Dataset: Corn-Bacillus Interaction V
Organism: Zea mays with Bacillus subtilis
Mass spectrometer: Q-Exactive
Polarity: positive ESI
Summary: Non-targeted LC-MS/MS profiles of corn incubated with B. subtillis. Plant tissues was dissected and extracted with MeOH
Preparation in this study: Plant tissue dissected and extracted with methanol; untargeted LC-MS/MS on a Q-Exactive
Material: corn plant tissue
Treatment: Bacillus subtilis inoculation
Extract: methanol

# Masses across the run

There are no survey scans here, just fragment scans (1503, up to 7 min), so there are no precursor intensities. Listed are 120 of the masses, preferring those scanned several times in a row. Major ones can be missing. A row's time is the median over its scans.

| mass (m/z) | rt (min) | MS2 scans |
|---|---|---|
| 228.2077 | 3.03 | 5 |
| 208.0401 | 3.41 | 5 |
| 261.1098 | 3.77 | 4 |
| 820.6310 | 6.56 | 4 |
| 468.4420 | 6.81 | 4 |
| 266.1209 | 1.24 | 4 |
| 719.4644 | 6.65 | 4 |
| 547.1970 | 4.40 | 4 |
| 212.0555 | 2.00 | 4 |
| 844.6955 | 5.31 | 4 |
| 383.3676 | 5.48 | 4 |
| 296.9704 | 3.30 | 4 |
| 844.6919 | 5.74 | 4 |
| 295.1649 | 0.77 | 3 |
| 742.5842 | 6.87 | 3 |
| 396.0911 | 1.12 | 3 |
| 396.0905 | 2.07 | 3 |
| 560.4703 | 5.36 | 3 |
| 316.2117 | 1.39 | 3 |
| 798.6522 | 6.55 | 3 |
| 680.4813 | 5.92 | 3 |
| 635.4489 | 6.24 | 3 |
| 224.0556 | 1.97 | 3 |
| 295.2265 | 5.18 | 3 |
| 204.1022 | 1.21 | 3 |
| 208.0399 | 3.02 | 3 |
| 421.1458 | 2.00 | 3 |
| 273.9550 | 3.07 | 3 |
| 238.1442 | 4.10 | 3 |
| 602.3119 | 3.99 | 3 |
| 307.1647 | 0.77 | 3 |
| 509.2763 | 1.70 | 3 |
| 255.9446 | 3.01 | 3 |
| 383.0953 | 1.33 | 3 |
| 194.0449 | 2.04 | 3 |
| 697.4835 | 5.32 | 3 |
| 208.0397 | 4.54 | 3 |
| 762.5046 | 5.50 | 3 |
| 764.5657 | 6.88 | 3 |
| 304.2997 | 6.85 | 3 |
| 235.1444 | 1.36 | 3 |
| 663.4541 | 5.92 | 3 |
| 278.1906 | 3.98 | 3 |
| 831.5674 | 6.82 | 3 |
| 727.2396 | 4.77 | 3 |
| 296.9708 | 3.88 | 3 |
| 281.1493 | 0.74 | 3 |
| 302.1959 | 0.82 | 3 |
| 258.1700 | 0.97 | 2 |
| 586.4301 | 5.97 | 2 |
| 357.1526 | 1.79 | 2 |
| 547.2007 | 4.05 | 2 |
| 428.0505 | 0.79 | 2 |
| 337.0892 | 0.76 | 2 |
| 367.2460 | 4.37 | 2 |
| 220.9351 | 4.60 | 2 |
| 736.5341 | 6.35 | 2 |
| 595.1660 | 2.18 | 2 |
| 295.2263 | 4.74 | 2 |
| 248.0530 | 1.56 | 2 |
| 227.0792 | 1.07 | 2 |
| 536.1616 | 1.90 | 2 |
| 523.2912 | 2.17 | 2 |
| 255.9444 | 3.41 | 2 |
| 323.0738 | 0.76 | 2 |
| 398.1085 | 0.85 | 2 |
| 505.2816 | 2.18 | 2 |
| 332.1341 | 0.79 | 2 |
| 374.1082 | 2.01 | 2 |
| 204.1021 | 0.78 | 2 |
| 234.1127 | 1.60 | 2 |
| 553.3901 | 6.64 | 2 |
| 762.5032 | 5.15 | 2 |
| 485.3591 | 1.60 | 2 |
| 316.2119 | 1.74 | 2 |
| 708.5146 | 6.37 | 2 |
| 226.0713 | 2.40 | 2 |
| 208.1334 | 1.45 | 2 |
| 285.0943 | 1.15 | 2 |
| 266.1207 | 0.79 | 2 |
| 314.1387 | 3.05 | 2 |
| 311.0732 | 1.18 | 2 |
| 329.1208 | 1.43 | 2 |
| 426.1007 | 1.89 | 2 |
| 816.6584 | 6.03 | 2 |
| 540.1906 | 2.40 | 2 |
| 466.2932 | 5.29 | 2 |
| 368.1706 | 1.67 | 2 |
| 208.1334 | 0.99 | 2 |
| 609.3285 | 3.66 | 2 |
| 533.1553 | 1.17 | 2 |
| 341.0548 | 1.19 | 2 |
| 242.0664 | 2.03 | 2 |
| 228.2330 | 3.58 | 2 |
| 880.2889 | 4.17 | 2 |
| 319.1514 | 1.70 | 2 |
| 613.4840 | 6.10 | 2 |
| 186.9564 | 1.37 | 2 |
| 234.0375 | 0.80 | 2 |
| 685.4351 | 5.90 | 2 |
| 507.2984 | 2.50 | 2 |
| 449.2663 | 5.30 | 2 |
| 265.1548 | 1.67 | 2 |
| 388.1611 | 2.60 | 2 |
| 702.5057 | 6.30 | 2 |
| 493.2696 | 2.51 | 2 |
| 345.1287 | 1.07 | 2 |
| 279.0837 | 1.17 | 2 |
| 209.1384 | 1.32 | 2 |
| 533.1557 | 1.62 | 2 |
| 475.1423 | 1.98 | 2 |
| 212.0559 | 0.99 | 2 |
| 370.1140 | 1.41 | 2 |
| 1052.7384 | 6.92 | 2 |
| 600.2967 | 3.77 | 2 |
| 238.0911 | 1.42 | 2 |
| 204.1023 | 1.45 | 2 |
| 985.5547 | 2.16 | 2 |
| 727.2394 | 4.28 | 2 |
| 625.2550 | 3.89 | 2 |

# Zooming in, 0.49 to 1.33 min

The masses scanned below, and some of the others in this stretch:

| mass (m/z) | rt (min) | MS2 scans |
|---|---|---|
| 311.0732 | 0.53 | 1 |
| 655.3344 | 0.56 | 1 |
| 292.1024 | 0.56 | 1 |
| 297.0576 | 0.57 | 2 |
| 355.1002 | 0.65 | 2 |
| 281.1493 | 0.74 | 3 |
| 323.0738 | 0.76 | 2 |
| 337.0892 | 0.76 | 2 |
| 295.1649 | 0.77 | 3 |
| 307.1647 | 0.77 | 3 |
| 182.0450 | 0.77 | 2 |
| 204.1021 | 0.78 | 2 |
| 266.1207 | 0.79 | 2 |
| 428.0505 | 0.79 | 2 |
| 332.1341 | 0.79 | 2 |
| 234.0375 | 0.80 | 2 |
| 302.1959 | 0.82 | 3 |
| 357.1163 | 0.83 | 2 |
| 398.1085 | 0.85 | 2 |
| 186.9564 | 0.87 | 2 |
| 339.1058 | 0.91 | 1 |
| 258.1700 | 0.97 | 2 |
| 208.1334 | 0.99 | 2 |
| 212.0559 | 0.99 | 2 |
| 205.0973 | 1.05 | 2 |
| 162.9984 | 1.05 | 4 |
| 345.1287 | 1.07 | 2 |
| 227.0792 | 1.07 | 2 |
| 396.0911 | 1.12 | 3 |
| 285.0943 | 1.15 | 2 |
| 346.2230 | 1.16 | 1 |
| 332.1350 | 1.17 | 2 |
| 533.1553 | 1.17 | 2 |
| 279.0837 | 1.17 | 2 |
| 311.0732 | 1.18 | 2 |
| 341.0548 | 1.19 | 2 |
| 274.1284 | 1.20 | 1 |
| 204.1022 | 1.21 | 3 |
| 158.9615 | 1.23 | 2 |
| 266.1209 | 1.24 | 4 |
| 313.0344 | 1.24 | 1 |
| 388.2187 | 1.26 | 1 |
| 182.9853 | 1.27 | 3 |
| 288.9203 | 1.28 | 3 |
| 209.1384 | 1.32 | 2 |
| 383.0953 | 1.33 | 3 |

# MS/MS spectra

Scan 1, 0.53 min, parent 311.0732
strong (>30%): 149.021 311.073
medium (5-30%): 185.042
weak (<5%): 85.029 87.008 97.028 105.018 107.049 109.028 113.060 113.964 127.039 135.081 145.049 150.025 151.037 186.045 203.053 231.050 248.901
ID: Composition C12H16NaO8+; not identified further. Possibly formed in the source.
Peak assignments: 85.029 = C4H5O2+; 97.028 = C5H5O2+; 105.018 = C3H5O4+; 107.049 = C7H7O+; 113.060 = C6H9O2+; 127.039 = C6H7O3+; 135.081 = C9H11O+; 145.049 = C6H9O4+; 149.021 = C6H6NaO3+; 151.037 = C6H8NaO3+; 185.042 = C6H10NaO5+; 311.073 = C12H16NaO8+ (precursor)

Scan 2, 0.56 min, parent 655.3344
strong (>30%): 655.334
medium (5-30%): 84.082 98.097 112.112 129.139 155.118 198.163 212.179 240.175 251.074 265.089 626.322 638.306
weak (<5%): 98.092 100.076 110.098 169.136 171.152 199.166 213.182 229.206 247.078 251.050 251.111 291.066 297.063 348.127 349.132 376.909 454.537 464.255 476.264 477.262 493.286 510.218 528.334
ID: Ion C34H47N4O9+, likely [M+H]+ of C34H46N4O9; structure open.
Peak assignments: 84.082 = C5H10N+; 98.097 = C6H12N+; 100.076 = C5H10NO+; 112.112 = C7H14N+; 129.139 = C7H17N2+; 155.118 = C8H15N2O+; 240.175 = C17H22N+; 247.078 = C5H15N2O9+; 349.132 = C24H17N2O+; 464.255 = C27H34N3O4+; 476.264 = C26H38NO7+; 528.334 = C31H46NO6+; 638.306 = C34H44N3O9+; 655.334 = C34H47N4O9+ (precursor)

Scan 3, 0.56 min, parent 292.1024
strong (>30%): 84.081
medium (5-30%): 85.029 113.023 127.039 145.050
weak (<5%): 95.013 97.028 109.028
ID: Best ion formula, uncertain: C11H18NO8+.
Peak assignments: 85.029 = C4H5O2+; 97.028 = C5H5O2+; 113.023 = C5H5O3+; 127.039 = C6H7O3+; 145.050 = C6H9O4+

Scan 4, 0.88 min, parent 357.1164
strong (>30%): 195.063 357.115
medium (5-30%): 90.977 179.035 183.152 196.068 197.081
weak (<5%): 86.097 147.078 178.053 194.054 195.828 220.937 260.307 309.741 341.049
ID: Ion C14H22NaO9+, likely [M+Na]+ of C14H22O9; structure open.
Peak assignments: 147.078 = C8H12NaO+; 195.063 = C8H12NaO4+; 197.081 = C10H13O4+; 357.115 = C14H22NaO9+ (precursor)

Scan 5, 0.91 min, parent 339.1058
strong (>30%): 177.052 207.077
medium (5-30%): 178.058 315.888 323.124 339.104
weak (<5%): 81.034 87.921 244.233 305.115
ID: Composition C14H20NaO8+; not identified further. Another ion of the same compound would help confirm this.
Peak assignments: 177.052 = C8H10NaO3+; 339.104 = C14H20NaO8+ (precursor)

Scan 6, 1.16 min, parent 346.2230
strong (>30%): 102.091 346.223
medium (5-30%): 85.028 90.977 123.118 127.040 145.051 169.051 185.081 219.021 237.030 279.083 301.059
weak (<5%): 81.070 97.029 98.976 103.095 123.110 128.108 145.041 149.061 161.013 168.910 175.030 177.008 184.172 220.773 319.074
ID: Best ion formula, uncertain: C17H32NO6+.
Peak assignments: 85.028 = C4H5O2+; 97.029 = C5H5O2+; 102.091 = C5H12NO+; 127.040 = C6H7O3+; 185.081 = C9H13O4+; 346.223 = C17H32NO6+ (precursor)

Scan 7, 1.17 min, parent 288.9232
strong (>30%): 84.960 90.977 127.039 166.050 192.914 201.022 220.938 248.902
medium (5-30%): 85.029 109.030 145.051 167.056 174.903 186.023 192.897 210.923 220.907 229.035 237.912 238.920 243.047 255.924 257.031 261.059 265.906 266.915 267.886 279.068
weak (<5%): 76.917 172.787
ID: Likely inorganic or metal-containing ion.

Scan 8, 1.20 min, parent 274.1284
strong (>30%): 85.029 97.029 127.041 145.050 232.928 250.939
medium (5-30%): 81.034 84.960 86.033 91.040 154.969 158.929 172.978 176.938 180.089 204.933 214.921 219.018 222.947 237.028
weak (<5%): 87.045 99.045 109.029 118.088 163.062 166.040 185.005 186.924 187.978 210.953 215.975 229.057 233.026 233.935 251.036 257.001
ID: [M+NH4]+ of C12H16O6; a weak lead is phenylglucoside, OCC1OC(Oc2ccccc2)C(O)C(O)C1O or something close to it. Some main peaks are unassigned, so the spectrum may be mixed.

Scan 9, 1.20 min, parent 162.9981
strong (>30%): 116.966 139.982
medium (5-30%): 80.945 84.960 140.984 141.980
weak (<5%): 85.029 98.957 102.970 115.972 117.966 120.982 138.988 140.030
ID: Likely inorganic or metal-containing ion.

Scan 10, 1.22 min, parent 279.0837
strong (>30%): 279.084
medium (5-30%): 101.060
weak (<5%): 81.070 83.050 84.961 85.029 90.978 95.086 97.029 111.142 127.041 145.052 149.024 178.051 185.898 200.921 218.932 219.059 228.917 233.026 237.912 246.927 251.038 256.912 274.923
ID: Elutes with scan 8, and the two masses fit one molecule, C12H16O6, as [M+NH4]+ there and [M+Na]+ here. [M+Na]+ of C12H16O6; a weak lead is phenylglucoside, OCC1OC(Oc2ccccc2)C(O)C(O)C1O or something close to it. Another ion of the same compound would help confirm this.
Peak assignments: 83.050 = C5H7O+; 85.029 = C4H5O2+; 95.086 = C7H11+; 97.029 = C5H5O2+; 101.060 = C5H9O2+; 149.024 = C8H5O3+; 279.084 = C12H16NaO6+ (precursor)

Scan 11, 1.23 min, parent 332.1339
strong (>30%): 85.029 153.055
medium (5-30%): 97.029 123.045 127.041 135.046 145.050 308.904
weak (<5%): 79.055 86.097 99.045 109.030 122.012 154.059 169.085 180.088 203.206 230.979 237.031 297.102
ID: Best ion formula, uncertain: C14H22NO8+. This scan alone may not settle the call.
Peak assignments: 79.055 = C6H7+; 85.029 = C4H5O2+; 123.045 = C7H7O2+; 145.050 = C6H9O4+; 153.055 = C8H9O3+

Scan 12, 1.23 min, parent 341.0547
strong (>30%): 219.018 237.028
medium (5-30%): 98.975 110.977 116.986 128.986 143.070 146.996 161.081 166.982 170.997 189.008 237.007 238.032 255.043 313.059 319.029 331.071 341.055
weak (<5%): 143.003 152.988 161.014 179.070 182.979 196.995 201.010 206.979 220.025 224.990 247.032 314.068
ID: Tentative formulas, best first: C11H19O8P2+, score 0.43; C12H13N4O6S+, score 0.19. Precursor loses CO to 313.059. Low-mass fragments fit 143.070 C7H11O3+.

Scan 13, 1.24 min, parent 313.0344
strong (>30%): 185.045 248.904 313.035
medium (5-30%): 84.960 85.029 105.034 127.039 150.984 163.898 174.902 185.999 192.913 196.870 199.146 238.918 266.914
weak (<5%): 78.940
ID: Likely inorganic or metal-containing ion.

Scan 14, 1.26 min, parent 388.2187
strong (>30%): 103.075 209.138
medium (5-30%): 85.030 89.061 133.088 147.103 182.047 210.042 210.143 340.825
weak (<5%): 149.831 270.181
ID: Composition C15H34NO10+; not identified further. This scan alone may not settle the call.
Peak assignments: 89.061 = C4H9O2+; 103.075 = C5H11O2+; 209.138 = C9H21O5+

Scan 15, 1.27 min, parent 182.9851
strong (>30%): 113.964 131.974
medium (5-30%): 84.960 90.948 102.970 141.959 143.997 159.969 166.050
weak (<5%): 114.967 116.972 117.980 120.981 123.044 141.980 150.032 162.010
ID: Likely inorganic or metal-containing ion.

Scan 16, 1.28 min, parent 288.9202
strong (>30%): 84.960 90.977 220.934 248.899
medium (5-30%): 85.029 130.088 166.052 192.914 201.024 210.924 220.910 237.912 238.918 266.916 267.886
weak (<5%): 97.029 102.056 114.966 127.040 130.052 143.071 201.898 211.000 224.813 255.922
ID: Likely inorganic or metal-containing ion.

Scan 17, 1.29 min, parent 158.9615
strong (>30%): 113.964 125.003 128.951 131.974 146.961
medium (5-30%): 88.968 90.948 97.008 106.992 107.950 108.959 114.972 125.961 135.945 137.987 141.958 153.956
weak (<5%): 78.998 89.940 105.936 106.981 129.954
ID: Likely salt cluster ion.

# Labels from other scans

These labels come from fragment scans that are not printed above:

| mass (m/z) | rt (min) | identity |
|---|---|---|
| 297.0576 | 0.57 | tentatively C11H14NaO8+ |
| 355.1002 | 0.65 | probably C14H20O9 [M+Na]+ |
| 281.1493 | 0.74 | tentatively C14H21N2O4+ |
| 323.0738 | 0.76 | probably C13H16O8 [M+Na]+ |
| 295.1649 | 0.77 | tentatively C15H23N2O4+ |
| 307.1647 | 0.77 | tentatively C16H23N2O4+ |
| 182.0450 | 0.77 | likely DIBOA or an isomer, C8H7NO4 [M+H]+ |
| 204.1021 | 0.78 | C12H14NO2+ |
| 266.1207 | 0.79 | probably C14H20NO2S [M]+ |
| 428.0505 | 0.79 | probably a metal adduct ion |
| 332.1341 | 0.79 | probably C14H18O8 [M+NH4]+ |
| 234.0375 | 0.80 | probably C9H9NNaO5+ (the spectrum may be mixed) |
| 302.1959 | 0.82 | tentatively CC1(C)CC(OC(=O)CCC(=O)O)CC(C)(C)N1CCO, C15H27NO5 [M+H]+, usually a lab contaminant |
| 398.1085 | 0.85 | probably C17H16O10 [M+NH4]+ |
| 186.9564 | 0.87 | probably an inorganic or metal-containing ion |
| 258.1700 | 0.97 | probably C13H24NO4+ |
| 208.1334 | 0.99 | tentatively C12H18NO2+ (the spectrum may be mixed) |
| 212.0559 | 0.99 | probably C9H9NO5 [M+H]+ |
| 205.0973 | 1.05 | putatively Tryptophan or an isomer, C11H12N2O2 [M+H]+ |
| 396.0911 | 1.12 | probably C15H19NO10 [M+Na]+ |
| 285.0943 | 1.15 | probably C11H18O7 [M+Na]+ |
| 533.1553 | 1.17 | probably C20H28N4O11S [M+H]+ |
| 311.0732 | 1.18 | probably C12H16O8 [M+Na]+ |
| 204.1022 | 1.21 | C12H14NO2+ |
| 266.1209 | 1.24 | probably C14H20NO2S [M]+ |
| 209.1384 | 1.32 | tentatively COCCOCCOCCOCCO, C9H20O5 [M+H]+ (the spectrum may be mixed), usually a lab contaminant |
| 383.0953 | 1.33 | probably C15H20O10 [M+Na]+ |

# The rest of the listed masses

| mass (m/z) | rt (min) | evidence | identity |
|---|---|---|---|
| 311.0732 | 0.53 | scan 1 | C12H16NaO8+ |
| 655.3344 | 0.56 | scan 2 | probably C34H46N4O9 [M+H]+ |
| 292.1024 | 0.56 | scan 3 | tentatively C11H18NO8+ |
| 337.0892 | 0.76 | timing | probably [M+Na]+ of the molecule that gives 332.1341 (C14H18O8) |
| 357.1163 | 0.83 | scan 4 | probably C14H22O9 [M+Na]+ |
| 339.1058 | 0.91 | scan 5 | probably C14H20NaO8+ |
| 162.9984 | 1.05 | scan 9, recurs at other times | probably an inorganic or metal-containing ion (perhaps background, or a peak's tail) |
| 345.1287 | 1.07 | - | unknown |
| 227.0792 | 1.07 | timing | probably [M+Na]+ of the molecule that gives 205.0973 (putatively Tryptophan or an isomer) |
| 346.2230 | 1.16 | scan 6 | tentatively C17H32NO6+ |
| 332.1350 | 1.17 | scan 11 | tentatively C14H22NO8+ |
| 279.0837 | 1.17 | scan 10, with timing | probably [M+Na]+ of the molecule that gives 274.1284 (tentatively phenylglucoside or an isomer) |
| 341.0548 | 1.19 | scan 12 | unknown |
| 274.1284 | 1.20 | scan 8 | tentatively phenylglucoside or an isomer, C12H16O6 [M+NH4]+ (the spectrum may be mixed) |
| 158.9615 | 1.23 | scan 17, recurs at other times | probably a salt cluster ion (perhaps background, or a peak's tail) |
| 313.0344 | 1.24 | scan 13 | probably an inorganic or metal-containing ion |
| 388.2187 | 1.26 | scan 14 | probably C15H34NO10+ |
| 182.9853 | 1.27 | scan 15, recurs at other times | probably an inorganic or metal-containing ion (perhaps background, or a peak's tail) |
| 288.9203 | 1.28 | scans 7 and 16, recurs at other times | probably an inorganic or metal-containing ion (perhaps background, or a peak's tail) |

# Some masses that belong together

- At 0.79 min, 2 masses probably come from one molecule, C14H18O8: 332.1341 [M+NH4]+ and 337.0892 [M+Na]+.
- At 1.05 min, 2 masses probably come from one molecule, putatively Tryptophan or an isomer (C11H12N2O2): 205.0973 [M+H]+ and 227.0792 [M+Na]+.
- At 1.20 min, 2 masses probably come from one molecule, tentatively phenylglucoside or an isomer (C12H16O6): 274.1284 [M+NH4]+ and 279.0837 [M+Na]+.